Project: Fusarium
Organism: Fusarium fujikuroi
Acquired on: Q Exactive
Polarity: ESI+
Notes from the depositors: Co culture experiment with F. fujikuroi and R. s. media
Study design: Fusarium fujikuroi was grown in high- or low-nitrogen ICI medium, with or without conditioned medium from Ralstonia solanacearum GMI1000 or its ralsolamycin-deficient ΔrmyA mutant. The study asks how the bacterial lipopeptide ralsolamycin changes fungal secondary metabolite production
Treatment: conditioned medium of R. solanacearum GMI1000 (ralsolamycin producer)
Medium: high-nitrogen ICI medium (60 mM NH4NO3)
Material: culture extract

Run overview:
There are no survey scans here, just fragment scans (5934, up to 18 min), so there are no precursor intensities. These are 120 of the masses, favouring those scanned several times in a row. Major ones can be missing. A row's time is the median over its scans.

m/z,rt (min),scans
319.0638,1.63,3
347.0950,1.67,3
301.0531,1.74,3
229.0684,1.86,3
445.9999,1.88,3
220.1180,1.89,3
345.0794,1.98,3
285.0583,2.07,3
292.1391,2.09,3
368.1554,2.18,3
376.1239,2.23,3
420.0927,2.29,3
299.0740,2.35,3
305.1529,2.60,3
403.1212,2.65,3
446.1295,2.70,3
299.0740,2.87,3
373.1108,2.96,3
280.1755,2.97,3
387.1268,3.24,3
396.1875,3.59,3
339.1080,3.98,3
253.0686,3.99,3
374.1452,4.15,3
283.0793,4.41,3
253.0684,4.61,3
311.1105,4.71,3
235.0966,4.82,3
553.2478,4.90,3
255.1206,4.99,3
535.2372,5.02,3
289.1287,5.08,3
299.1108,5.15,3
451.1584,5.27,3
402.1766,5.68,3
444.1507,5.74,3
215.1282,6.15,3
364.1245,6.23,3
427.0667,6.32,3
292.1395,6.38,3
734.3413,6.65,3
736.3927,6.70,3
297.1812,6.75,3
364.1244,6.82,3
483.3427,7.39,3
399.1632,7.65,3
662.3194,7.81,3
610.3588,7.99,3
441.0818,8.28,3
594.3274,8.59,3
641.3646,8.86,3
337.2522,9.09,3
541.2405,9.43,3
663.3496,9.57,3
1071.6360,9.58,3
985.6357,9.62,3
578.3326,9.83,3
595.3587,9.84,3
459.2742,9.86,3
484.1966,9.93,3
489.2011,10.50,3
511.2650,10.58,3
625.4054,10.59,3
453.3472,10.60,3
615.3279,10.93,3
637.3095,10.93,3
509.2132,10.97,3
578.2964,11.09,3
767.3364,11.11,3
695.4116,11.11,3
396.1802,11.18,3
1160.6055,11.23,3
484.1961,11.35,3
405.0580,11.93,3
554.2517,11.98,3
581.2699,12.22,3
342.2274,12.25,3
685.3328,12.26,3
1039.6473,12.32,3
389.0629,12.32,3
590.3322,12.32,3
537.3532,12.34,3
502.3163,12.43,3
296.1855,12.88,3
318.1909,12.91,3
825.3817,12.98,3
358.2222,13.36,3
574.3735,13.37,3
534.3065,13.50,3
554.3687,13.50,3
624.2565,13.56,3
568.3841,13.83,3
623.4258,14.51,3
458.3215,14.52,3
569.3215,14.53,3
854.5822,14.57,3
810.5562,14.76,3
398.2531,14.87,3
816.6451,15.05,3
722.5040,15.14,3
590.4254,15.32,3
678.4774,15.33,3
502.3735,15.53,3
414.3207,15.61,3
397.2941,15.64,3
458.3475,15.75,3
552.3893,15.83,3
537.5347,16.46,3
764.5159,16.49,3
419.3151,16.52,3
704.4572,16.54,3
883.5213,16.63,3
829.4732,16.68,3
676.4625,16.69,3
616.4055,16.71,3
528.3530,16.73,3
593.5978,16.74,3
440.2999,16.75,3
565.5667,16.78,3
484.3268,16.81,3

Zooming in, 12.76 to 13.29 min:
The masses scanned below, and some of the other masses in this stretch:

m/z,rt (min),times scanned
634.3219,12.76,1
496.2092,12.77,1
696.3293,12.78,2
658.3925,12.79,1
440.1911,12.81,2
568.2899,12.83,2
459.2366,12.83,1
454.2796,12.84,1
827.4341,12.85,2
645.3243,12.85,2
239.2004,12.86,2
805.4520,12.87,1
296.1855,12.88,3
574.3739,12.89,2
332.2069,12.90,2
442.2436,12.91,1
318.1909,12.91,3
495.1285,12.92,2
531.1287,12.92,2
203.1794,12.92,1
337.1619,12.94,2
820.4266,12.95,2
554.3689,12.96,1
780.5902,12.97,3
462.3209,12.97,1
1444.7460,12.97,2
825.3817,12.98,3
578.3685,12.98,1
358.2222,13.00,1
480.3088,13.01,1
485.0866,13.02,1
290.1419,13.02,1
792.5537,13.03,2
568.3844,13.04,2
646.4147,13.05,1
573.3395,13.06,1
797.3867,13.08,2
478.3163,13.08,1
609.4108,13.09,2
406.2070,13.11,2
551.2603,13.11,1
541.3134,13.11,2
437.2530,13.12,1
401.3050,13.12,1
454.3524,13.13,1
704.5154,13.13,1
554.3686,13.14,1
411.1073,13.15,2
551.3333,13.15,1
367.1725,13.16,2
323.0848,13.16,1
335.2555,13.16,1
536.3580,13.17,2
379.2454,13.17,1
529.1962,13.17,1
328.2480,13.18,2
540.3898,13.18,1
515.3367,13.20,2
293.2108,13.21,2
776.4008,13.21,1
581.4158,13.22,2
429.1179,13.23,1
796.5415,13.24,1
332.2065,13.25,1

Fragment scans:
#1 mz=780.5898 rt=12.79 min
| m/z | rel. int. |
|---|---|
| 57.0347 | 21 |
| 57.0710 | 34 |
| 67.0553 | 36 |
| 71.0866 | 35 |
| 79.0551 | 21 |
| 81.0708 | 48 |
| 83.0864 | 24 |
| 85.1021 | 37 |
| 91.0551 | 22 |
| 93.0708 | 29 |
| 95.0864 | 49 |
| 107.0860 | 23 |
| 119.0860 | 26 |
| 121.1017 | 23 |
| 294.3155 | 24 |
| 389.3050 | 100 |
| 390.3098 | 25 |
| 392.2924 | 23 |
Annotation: Ion formula C45H83NO7P+; adduct and structure open. Confidence 0.96.
Peak formulas, by exact mass: 57.0347: C3H5O+ | 57.0710: C4H9+ | 67.0553: C5H7+ | 71.0866: C5H11+ | 79.0551: C6H7+ | 81.0708: C6H9+ | 83.0864: C6H11+ | 85.1021: C6H13+ | 91.0551: C7H7+ | 93.0708: C7H9+ | 95.0864: C7H11+ | 107.0860: C8H11+ | 119.0860: C9H11+ | 121.1017: C9H13+ | 294.3155: C20H40N+ | 389.3050: C25H41O3+ | 392.2924: C20H43NO4P+

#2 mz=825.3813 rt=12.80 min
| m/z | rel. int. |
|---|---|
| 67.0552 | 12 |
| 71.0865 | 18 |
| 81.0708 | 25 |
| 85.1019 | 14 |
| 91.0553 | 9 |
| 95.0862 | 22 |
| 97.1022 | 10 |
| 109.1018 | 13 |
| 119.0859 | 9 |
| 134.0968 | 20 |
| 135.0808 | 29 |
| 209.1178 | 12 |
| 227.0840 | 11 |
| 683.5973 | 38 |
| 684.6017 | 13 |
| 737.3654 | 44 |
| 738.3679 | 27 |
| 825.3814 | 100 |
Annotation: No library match. Formula: undetermined. Low-mass fragments fit 135.0808 C9H11O+, 134.0968 C9H12N+, 119.0859 C9H11+, 109.1018 C8H13+, 97.1022 C7H13+, 95.0862 C7H11+, 85.1019 C6H13+, 81.0708 C6H9+, 67.0552 C5H7+.

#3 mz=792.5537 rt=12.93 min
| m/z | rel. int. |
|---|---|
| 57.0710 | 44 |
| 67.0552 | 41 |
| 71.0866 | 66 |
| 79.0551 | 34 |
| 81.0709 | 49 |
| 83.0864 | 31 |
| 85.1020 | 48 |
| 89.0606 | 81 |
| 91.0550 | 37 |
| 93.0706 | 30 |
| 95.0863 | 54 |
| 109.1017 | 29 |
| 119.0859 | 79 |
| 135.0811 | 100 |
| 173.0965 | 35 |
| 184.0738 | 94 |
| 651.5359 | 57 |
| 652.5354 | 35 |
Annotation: Best ion formula, uncertain: C45H79NO8P+. Confidence 0.82.
Peak formulas, by exact mass: 57.0710: C4H9+ | 67.0552: C5H7+ | 71.0866: C5H11+ | 79.0551: C6H7+ | 81.0709: C6H9+ | 83.0864: C6H11+ | 85.1020: C6H13+ | 91.0550: C7H7+ | 93.0706: C7H9+ | 95.0863: C7H11+ | 109.1017: C8H13+ | 119.0859: C9H11+ | 135.0811: C9H11O+ | 173.0965: C12H13O+ | 184.0738: C5H15NO4P+ | 651.5359: C43H71O4+

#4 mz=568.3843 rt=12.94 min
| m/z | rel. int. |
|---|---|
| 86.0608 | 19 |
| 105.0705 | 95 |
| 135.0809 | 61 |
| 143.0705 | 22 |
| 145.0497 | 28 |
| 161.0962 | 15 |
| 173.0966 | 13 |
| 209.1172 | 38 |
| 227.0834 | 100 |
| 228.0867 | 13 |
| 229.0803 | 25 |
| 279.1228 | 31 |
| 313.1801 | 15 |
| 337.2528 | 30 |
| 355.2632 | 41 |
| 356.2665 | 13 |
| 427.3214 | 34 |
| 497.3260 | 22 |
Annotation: Best ion formula, uncertain: C31H54NO8+. This scan alone may not settle the call. Confidence 0.78.
Peak formulas, by exact mass: 105.0705: C8H9+ | 135.0809: C9H11O+ | 145.0497: C6H9O4+ | 161.0962: C11H13O+ | 173.0966: C12H13O+ | 209.1172: C12H17O3+ | 279.1228: C15H19O5+ | 427.3214: C28H43O3+ | 497.3260: C31H45O5+

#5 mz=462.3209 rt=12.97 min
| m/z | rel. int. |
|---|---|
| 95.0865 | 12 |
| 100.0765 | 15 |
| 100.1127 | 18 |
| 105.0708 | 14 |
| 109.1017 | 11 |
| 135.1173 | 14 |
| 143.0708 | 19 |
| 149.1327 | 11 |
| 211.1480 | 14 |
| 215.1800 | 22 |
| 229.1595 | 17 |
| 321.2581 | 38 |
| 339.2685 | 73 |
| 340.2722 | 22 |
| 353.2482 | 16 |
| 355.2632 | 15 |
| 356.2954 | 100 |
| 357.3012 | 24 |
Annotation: Best ion formula, uncertain: C27H44NO5+. Confidence 0.79.
Peak formulas, by exact mass: 95.0865: C7H11+ | 100.0765: C5H10NO+ | 100.1127: C6H14N+ | 105.0708: C8H9+ | 109.1017: C8H13+ | 135.1173: C10H15+ | 149.1327: C11H17+ | 211.1480: C16H19+ | 215.1800: C16H23+ | 229.1595: C16H21O+ | 321.2581: C24H33+ | 339.2685: C24H35O+ | 353.2482: C24H33O2+ | 355.2632: C24H35O2+ | 356.2954: C24H38NO+

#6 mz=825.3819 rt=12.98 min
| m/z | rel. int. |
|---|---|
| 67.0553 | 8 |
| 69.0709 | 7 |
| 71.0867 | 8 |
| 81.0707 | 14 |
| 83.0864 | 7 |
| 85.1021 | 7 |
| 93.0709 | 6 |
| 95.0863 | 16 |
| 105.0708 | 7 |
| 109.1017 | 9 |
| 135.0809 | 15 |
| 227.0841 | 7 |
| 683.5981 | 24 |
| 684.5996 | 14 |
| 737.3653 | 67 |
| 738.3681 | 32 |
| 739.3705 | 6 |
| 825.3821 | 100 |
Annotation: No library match. Formula: undetermined. Low-mass fragments fit 135.0809 C9H11O+, 109.1017 C8H13+, 105.0708 C8H9+, 95.0863 C7H11+, 93.0709 C7H9+, 85.1021 C6H13+, 83.0864 C6H11+, 81.0707 C6H9+.

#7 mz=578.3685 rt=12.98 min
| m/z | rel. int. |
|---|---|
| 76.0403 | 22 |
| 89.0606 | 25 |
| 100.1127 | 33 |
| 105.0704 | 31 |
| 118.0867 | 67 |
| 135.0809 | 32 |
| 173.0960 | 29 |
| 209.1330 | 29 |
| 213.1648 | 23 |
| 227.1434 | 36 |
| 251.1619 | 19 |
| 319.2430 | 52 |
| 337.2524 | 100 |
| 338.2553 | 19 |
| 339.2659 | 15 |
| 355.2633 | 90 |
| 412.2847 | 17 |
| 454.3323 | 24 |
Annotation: Likely formula C32H51NO8 ([M+H]+, ion C32H52NO8+). Confidence 0.81.
Peak formulas, by exact mass: 76.0403: C2H6NO2+ | 100.1127: C6H14N+ | 105.0704: C8H9+ | 118.0867: C5H12NO2+ | 135.0809: C9H11O+ | 173.0960: C12H13O+ | 209.1330: C16H17+ | 213.1648: C16H21+ | 227.1434: C16H19O+ | 337.2524: C24H33O+ | 355.2633: C24H35O2+ | 412.2847: C26H38NO3+ | 454.3323: C29H44NO3+

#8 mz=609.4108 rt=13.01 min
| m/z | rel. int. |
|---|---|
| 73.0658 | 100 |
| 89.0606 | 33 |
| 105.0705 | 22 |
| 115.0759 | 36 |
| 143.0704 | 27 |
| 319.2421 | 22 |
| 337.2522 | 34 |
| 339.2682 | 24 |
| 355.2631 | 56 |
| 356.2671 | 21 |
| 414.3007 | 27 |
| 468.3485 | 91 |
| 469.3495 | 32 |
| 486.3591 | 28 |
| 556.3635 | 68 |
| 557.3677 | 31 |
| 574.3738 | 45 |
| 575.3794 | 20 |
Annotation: Likely formula C33H53NO8 ([M+NH4]+, ion C33H57N2O8+). Confidence 0.81.
Peak formulas, by exact mass: 73.0658: C4H9O+ | 105.0705: C8H9+ | 115.0759: C6H11O2+ | 319.2421: C24H31+ | 339.2682: C24H35O+ | 355.2631: C24H35O2+ | 414.3007: C26H40NO3+ | 468.3485: C30H46NO3+ | 486.3591: C30H48NO4+ | 556.3635: C33H50NO6+ | 574.3738: C33H52NO7+
Possible structures for C33H53NO8 [M+NH4]+ (probability): CC(CCC(=O)NCC(=O)O)C1CCC2C3CCC4CC(OC(=O)CCCCCC(=O)O)CCC4(C)C3CC(O)C12C (in silico), p=5% | CC(CCC(=O)NCC(=O)O)C1CCC2C3C(O)CC4CC(OC(=O)CCCCCC(=O)O)CCC4(C)C3CCC12C (in silico), p=5% | other, p=90%

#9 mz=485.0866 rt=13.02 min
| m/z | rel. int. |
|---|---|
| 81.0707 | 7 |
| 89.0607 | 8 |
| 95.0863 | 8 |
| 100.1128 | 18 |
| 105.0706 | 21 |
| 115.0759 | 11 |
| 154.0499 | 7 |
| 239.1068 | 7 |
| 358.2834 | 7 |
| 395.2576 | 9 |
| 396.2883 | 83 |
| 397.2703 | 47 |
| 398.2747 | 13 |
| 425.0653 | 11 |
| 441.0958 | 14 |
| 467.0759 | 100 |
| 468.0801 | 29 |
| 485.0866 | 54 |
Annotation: Best ion formula, uncertain: C27H17O9+.

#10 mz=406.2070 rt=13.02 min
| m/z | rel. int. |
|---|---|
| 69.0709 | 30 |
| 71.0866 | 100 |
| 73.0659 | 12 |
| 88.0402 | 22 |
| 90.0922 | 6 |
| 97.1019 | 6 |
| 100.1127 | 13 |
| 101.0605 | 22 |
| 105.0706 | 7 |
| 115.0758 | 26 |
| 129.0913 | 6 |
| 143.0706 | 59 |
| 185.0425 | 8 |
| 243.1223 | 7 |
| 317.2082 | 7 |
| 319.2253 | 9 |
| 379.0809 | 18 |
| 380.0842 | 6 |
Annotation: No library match. Formula: undetermined. Low-mass fragments fit 129.0913 C7H13O2+, 115.0758 C6H11O2+, 105.0706 C8H9+, 101.0605 C5H9O2+, 100.1127 C6H14N+, 97.1019 C7H13+, 90.0922 C4H12NO+, 88.0402 C3H6NO2+.

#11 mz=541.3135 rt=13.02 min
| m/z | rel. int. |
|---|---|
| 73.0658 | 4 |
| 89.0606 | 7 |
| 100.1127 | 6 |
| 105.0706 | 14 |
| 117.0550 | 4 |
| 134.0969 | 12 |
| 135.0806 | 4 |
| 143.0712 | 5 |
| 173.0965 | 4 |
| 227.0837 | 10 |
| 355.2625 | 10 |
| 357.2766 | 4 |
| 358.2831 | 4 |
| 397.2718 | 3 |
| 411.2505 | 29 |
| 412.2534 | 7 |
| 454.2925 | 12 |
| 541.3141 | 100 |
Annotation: Likely formula C30H46O7 ([M+Na]+, ion C30H46NaO7+). This scan alone may not settle the call. Confidence 0.71.
Peak formulas, by exact mass: 73.0658: C4H9O+ | 105.0706: C8H9+ | 117.0550: C5H9O3+ | 135.0806: C9H11O+ | 173.0965: C12H13O+ | 355.2625: C22H36NaO2+ | 357.2766: C22H38NaO2+ | 397.2718: C24H38NaO3+ | 411.2505: C24H36NaO4+ | 541.3141: C30H46NaO7+ (precursor)
Possible structures for C30H46O7 [M+Na]+ (probability): Cucurbitacin F, CC(C)(O)C=CC(=O)C(C)(O)C1C(O)CC2(C)C3CC=C4C(CC(O)C(O)C4(C)C)C3(C)C(=O)CC12C, p=11% | other, p=89%

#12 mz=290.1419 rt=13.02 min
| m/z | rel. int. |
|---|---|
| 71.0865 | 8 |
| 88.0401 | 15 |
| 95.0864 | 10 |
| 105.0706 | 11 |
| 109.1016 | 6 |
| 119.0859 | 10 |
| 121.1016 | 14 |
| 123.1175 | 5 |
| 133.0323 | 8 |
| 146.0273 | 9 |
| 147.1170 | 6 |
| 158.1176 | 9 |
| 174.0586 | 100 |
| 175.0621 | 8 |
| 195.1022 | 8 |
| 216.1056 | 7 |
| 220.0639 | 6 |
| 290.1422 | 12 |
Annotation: Likely formula C13H23NO4S ([M+H]+, ion C13H24NO4S+). Confidence 0.94.
Peak formulas, by exact mass: 71.0865: C5H11+ | 88.0401: C3H6NO2+ | 95.0864: C7H11+ | 105.0706: C8H9+ | 109.1016: C8H13+ | 119.0859: C9H11+ | 121.1016: C9H13+ | 123.1175: C9H15+ | 133.0323: C5H9O2S+ | 146.0273: C5H8NO2S+ | 147.1170: C11H15+ | 158.1176: C8H16NO2+ | 174.0586: C7H12NO2S+ | 195.1022: C11H15O3+ | 216.1056: C10H18NO2S+ | 220.0639: C8H14NO4S+ | 290.1422: C13H24NO4S+ (precursor)

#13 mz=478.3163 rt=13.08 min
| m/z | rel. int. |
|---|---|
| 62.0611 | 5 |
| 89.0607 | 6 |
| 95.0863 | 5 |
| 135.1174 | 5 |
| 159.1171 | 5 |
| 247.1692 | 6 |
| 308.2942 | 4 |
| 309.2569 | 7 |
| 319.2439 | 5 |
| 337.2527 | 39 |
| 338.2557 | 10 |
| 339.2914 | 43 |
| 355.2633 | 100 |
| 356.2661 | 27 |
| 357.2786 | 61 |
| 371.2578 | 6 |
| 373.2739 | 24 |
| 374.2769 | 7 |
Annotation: Best ion formula, uncertain: C27H44NO6+. Confidence 0.70.
Peak formulas, by exact mass: 95.0863: C7H11+ | 135.1174: C10H15+ | 159.1171: C12H15+ | 247.1692: C16H23O2+ | 319.2439: C24H31+ | 337.2527: C24H33O+ | 339.2914: C21H39O3+ | 355.2633: C24H35O2+ | 357.2786: C24H37O2+ | 371.2578: C24H35O3+ | 373.2739: C24H37O3+

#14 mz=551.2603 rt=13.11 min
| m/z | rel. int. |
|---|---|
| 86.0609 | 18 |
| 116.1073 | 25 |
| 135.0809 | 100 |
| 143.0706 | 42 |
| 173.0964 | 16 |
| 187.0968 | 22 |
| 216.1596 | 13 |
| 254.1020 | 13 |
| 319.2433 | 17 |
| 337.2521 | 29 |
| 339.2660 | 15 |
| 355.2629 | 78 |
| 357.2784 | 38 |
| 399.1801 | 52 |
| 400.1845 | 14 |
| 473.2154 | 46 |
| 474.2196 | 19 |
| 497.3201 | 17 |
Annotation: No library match. Candidate ion formulas, none certain: C28H43N2O5S2+ 0.30. Neutral losses: C6H6 to 473.2154. Low-mass fragments fit 135.0809 C9H11O+, 116.1073 C6H14NO+, 86.0609 C4H8NO+.

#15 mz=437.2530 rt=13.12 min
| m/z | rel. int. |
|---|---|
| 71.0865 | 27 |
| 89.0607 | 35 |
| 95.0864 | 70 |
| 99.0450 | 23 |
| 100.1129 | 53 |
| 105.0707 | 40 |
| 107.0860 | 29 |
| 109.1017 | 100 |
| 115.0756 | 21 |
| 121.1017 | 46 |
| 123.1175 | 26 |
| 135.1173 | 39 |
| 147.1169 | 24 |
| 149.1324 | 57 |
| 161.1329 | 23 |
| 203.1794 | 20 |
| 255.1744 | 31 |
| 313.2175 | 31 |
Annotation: Best ion formula, uncertain: C24H37O7+. Confidence 0.65.
Peak formulas, by exact mass: 71.0865: C5H11+ | 95.0864: C7H11+ | 99.0450: C5H7O2+ | 105.0707: C8H9+ | 107.0860: C8H11+ | 109.1017: C8H13+ | 115.0756: C6H11O2+ | 121.1017: C9H13+ | 123.1175: C9H15+ | 135.1173: C10H15+ | 147.1169: C11H15+ | 149.1324: C11H17+ | 161.1329: C12H17+ | 203.1794: C15H23+ | 255.1744: C18H23O+ | 313.2175: C21H29O2+

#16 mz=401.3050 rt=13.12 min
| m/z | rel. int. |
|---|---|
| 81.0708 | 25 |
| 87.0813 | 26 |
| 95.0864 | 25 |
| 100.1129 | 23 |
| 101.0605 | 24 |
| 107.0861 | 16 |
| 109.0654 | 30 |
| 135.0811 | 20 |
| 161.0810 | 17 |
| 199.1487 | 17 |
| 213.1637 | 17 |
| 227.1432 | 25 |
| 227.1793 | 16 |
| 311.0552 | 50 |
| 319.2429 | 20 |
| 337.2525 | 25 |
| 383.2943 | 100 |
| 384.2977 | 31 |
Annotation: [M+H-2H2O]+ of C26H44O5; probably CCOC(=O)CCC(C)C1CCC2C3C(O)CC4CC(O)CCC4(C)C3CC(O)C12C or a near isomer. Confidence 0.71. Likely class: Steroids and steroid derivatives.
Peak formulas, by exact mass: 81.0708: C6H9+ | 87.0813: C5H11O+ | 95.0864: C7H11+ | 101.0605: C5H9O2+ | 107.0861: C8H11+ | 109.0654: C7H9O+ | 135.0811: C9H11O+ | 199.1487: C15H19+ | 213.1637: C16H21+ | 227.1432: C16H19O+ | 227.1793: C17H23+ | 319.2429: C24H31+ | 337.2525: C24H33O+ | 383.2943: C26H39O2+
Possible structures for C26H44O5 [M+H-2H2O]+ (probability): CCOC(=O)CCC(C)C1CCC2C3C(O)CC4CC(O)CCC4(C)C3CC(O)C12C, p=18% | other, p=82%

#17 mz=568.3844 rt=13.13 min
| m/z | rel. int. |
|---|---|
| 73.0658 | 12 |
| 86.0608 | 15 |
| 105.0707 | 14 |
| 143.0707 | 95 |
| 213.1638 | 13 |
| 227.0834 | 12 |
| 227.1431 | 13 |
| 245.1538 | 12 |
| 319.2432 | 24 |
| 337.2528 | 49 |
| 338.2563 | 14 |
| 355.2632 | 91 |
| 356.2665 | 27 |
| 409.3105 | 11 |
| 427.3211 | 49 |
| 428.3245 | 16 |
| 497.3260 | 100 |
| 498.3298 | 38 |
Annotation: Likely formula C31H50O8 ([M+NH4]+, ion C31H54NO8+). Confidence 0.77. Likely class: Steroids and steroid derivatives.
Peak formulas, by exact mass: 73.0658: C4H9O+ | 105.0707: C8H9+ | 213.1638: C16H21+ | 227.1431: C16H19O+ | 245.1538: C16H21O2+ | 409.3105: C28H41O2+ | 427.3211: C28H43O3+ | 497.3260: C31H45O5+
Possible structures for C31H50O8 [M+NH4]+ (probability): CC(CCC(=O)O)C1CCC2C3C(O)CC4CC(OC(=O)CCCCCC(=O)O)CCC4(C)C3CC(O)C12C (in silico), p=10% | CC(=O)OCCCC(C=O)OC(=O)CCC(C)C1CCC2C3C(O)CC4CC(O)CCC4(C)C3CC(O)C12C, p=5% | CC(=O)OC1OCCCC1OC(=O)CCC(C)C1CCC2C3C(O)CC4CC(O)CCC4(C)C3CC(O)C12C, p=4% | other, p=81%

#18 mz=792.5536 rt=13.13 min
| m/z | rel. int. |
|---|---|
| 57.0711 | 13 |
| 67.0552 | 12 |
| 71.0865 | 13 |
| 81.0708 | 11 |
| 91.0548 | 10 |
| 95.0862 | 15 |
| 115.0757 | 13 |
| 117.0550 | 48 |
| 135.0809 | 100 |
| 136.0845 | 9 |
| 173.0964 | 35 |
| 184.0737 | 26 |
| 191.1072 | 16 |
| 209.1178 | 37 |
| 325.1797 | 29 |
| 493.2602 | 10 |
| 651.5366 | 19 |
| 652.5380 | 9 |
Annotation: Ion formula C45H79NO8P+; adduct and structure open. Confidence 0.93.
Peak formulas, by exact mass: 57.0711: C4H9+ | 67.0552: C5H7+ | 71.0865: C5H11+ | 81.0708: C6H9+ | 91.0548: C7H7+ | 95.0862: C7H11+ | 115.0757: C6H11O2+ | 117.0550: C5H9O3+ | 135.0809: C9H11O+ | 173.0964: C12H13O+ | 184.0737: C5H15NO4P+ | 191.1072: C12H15O2+ | 209.1178: C12H17O3+ | 651.5366: C43H71O4+

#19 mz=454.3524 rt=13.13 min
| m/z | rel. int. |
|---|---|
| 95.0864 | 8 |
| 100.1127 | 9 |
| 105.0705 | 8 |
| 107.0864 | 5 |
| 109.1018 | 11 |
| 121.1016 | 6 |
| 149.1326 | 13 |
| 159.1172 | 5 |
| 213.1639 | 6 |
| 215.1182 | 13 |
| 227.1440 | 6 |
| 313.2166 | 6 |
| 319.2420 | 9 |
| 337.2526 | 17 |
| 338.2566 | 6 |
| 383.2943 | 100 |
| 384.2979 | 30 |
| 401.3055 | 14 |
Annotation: Elutes with scan 16, and the two masses fit one molecule, C26H44O5, as [M+H-2H2O]+ there and [M+NH4]+ here. [M+NH4]+ of C26H44O5; probably CCOC(=O)CCC(C)C1CCC2C3C(O)CC4CC(O)CCC4(C)C3CC(O)C12C or a near isomer. Confidence 0.83.
Peak formulas, by exact mass: 95.0864: C7H11+ | 105.0705: C8H9+ | 107.0864: C8H11+ | 109.1018: C8H13+ | 121.1016: C9H13+ | 149.1326: C11H17+ | 159.1172: C12H15+ | 213.1639: C16H21+ | 227.1440: C16H19O+ | 337.2526: C24H33O+ | 383.2943: C26H39O2+ | 401.3055: C26H41O3+
Possible structures for C26H44O5 [M+NH4]+ (probability): CCOC(=O)CCC(C)C1CCC2C3C(O)CC4CC(O)CCC4(C)C3CC(O)C12C, p=46% | CCOC(=O)CCC(C)C1CCC2C3C(O)C(O)C4CC(O)CCC4(C)C3CCC12C, p=5% | CCC1C(O)C2C(CCC3(C)C2CC(O)C3C(C)CCC(=O)O)C2(C)CCC(O)CC12, p=4% | CCC1(O)CC2CC(O)CCC2(C)C2CC(O)C3(C)C(C(C)CCC(=O)O)CCC3C21, p=4% | other, p=41%

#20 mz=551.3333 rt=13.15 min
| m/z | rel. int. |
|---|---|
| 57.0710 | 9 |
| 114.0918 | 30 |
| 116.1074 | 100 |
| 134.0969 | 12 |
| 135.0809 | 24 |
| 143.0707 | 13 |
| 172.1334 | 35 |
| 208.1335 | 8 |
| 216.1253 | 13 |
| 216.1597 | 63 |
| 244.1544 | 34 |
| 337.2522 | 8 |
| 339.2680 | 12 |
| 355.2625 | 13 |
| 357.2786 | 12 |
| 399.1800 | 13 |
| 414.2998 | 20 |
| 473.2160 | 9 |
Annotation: Best ion formula, uncertain: C32H48NaO6+. This ion alone may not settle the call. Much of the strong signal is not assigned to this ion.

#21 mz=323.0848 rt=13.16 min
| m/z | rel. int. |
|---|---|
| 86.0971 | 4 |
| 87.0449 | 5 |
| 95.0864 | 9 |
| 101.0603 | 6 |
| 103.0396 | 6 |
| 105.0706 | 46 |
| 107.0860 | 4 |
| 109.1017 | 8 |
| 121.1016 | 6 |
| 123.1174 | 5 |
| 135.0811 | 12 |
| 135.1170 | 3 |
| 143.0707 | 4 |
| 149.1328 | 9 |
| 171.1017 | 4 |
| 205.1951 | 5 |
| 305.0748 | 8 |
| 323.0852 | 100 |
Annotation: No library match. Candidate ion formulas, none certain: C12H16N2NaO7+ 0.87. If right, neutral C12H16N2O7, [M+Na]+. Under C12H16N2NaO7+: fragment formulas: 305.0748 C12H14N2NaO6+, 171.1017 C9H15O3+, 135.1170 C10H15+, 135.0811 C9H11O+, 123.1174 C9H15+, 121.1016 C9H13+, 109.1017 C8H13+, 107.0860 C8H11+, 105.0706 C8H9+, 103.0396 C4H7O3+, 101.0603 C5H9O2+, 95.0864 C7H11+, 87.0449 C4H7O2+, 86.0971 C5H12N+. Neutral losses: H2O to 305.0748.

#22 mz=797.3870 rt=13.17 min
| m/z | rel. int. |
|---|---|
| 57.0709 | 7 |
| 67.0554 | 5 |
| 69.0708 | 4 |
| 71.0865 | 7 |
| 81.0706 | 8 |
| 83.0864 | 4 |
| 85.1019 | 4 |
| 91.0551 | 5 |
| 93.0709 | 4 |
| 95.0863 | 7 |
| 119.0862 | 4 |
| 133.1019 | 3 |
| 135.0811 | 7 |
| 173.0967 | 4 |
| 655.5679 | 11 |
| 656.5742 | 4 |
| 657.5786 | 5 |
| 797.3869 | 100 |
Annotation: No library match. Formula: undetermined. Low-mass fragments fit 135.0811 C9H11O+, 133.1019 C10H13+, 119.0862 C9H11+, 95.0863 C7H11+, 93.0709 C7H9+, 91.0551 C7H7+, 85.1019 C6H13+, 83.0864 C6H11+, 81.0706 C6H9+, 71.0865 C5H11+.

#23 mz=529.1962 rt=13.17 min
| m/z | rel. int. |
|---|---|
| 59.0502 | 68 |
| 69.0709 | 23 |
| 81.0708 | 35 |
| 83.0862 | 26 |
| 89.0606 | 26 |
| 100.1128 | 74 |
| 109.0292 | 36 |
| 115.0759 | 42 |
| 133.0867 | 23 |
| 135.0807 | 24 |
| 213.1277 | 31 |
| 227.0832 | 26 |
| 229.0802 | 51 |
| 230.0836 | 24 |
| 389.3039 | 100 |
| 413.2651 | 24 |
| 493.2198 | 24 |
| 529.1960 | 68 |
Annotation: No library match. Formula: undetermined. Low-mass fragments fit 135.0807 C9H11O+, 133.0867 C6H13O3+, 115.0759 C6H11O2+, 109.0292 C6H5O2+, 100.1128 C6H14N+, 89.0606 C4H9O2+, 83.0862 C6H11+, 81.0708 C6H9+.

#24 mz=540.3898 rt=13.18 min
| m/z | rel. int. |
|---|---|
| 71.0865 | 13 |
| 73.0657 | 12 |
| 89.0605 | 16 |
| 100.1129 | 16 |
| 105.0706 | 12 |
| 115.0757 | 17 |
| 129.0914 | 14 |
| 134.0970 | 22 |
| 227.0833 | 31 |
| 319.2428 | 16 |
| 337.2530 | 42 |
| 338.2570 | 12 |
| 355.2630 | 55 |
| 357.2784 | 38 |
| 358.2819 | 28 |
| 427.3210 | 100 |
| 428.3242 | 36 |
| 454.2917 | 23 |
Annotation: Best ion formula, uncertain: C30H54NO7+.

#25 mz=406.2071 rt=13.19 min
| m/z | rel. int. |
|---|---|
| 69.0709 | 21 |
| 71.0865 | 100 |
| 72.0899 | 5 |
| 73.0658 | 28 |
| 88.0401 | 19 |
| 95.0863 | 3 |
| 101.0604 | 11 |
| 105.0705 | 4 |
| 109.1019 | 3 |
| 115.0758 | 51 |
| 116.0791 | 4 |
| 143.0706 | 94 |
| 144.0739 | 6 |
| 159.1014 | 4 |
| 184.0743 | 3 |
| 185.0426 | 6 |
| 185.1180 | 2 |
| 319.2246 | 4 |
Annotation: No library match. Formula: undetermined. Low-mass fragments fit 115.0758 C6H11O2+, 101.0604 C5H9O2+, 88.0401 C3H6NO2+.

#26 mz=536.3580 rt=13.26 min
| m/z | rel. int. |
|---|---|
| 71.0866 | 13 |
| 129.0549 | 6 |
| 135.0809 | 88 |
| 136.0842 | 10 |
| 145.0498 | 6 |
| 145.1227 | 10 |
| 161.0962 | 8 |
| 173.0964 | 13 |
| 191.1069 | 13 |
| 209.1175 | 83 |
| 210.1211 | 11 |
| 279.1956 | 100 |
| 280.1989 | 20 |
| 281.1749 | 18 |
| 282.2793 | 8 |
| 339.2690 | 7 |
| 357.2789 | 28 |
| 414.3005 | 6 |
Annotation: This mass peaks at the same time as that of scan 11, and together they fit one molecule, C30H46O7, as [M+Na]+ there and [M+NH4]+ here. The ion is then C30H50NO7+.
Peak formulas, by exact mass: 71.0866: C5H11+ | 129.0549: C6H9O3+ | 135.0809: C9H11O+ | 145.0498: C6H9O4+ | 145.1227: C8H17O2+ | 161.0962: C11H13O+ | 173.0964: C12H13O+ | 191.1069: C12H15O2+ | 209.1175: C12H17O3+ | 279.1956: C17H27O3+ | 281.1749: C16H25O4+ | 282.2793: C18H36NO+ | 339.2690: C24H35O+ | 357.2789: C24H37O2+ | 414.3005: C26H40NO3+

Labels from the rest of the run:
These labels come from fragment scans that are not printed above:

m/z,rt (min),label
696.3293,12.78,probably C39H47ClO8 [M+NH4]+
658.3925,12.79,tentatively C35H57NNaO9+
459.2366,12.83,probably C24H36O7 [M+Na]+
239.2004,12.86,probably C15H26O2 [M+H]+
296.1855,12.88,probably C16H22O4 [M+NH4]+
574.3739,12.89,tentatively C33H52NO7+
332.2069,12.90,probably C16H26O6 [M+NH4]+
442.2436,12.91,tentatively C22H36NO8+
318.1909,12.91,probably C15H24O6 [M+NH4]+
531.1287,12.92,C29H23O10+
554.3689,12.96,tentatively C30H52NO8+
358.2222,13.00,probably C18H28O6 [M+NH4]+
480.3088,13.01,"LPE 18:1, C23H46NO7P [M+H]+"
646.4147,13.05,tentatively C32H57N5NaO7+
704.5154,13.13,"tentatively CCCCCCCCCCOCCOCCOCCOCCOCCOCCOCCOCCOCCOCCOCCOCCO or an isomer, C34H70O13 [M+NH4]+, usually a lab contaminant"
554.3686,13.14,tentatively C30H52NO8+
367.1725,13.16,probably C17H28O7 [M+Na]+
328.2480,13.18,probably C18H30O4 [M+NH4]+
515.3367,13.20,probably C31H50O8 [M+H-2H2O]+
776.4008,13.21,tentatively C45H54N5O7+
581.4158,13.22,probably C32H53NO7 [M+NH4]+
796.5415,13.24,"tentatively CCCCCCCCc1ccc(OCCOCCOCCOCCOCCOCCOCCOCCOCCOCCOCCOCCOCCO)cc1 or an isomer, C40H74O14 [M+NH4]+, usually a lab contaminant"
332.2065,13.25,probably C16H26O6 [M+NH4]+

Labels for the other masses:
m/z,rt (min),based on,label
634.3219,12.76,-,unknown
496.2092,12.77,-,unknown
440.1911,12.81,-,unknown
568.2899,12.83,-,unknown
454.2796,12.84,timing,probably [M+NH4]+ of the molecule that gives 459.2366 (C24H36O7)
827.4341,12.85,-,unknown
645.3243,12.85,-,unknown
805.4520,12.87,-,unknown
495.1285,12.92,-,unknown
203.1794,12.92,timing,probably [M+H-2H2O]+ of the molecule that gives 239.2004 (C15H26O2)
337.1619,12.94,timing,probably [M+Na]+ of the molecule that gives 332.2069 (C16H26O6)
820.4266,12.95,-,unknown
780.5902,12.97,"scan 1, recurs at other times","C45H83NO7P+ (perhaps background, or a peak's tail)"
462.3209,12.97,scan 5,tentatively C27H44NO5+
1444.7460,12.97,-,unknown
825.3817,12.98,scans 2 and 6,unknown
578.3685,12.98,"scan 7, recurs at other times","probably C32H51NO8 [M+H]+ (perhaps background, or a peak's tail)"
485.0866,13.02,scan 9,tentatively C27H17O9+
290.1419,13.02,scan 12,probably C13H23NO4S [M+H]+
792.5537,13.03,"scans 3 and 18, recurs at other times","tentatively C45H79NO8P+ (perhaps background, or a peak's tail)"
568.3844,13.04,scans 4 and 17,probably C31H50O8 [M+NH4]+
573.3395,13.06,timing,probably [M+Na]+ of the molecule that gives 568.3844 (C31H50O8)
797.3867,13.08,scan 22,unknown
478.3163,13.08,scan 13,tentatively C27H44NO6+
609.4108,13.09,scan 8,probably C33H53NO8 [M+NH4]+
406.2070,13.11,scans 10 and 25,unknown
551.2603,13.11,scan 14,unknown
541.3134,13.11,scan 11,probably C30H46O7 [M+Na]+
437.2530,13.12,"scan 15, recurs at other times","tentatively C24H37O7+ (perhaps background, or a peak's tail)"
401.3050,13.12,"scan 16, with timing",probably [M+H-2H2O]+ of the molecule that gives 454.3524 (C26H44O5)
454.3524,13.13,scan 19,"likely CCOC(=O)CCC(C)C1CCC2C3C(O)CC4CC(O)CCC4(C)C3CC(O)C12C or an isomer, C26H44O5 [M+NH4]+"
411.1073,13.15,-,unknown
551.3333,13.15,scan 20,tentatively C32H48NaO6+ (the spectrum may be mixed)
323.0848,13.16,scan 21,unknown
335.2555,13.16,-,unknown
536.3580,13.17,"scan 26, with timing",probably [M+NH4]+ of the molecule that gives 541.3134 (C30H46O7)
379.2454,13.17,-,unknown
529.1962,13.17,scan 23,unknown
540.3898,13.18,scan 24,tentatively C30H54NO7+
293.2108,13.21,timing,probably [M+H-H2O]+ of the molecule that gives 328.2480 (C18H30O4)
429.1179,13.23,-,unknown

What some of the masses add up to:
- At 12.83 min, 2 masses probably come from one molecule, C24H36O7: 459.2366 [M+Na]+ and 454.2796 [M+NH4]+.
- At 12.86 min, 2 masses probably come from one molecule, C15H26O2: 239.2004 [M+H]+ and 203.1794 [M+H-2H2O]+.
- At 12.90 min, 2 masses probably come from one molecule, C16H26O6: 332.2069 [M+NH4]+ and 337.1619 [M+Na]+.
- At 13.04 min, 2 masses probably come from one molecule, C31H50O8: 568.3844 [M+NH4]+ and 573.3395 [M+Na]+.
- At 13.11 min, 2 masses probably come from one molecule, C30H46O7: 541.3134 [M+Na]+ and 536.3580 [M+NH4]+.
- At 13.13 min, 2 masses probably come from one molecule, likely CCOC(=O)CCC(C)C1CCC2C3C(O)CC4CC(O)CCC4(C)C3CC(O)C12C or an isomer (C26H44O5): 454.3524 [M+NH4]+ and 401.3050 [M+H-2H2O]+.
- At 13.18 min, 2 masses probably come from one molecule, C18H30O4: 328.2480 [M+NH4]+ and 293.2108 [M+H-H2O]+.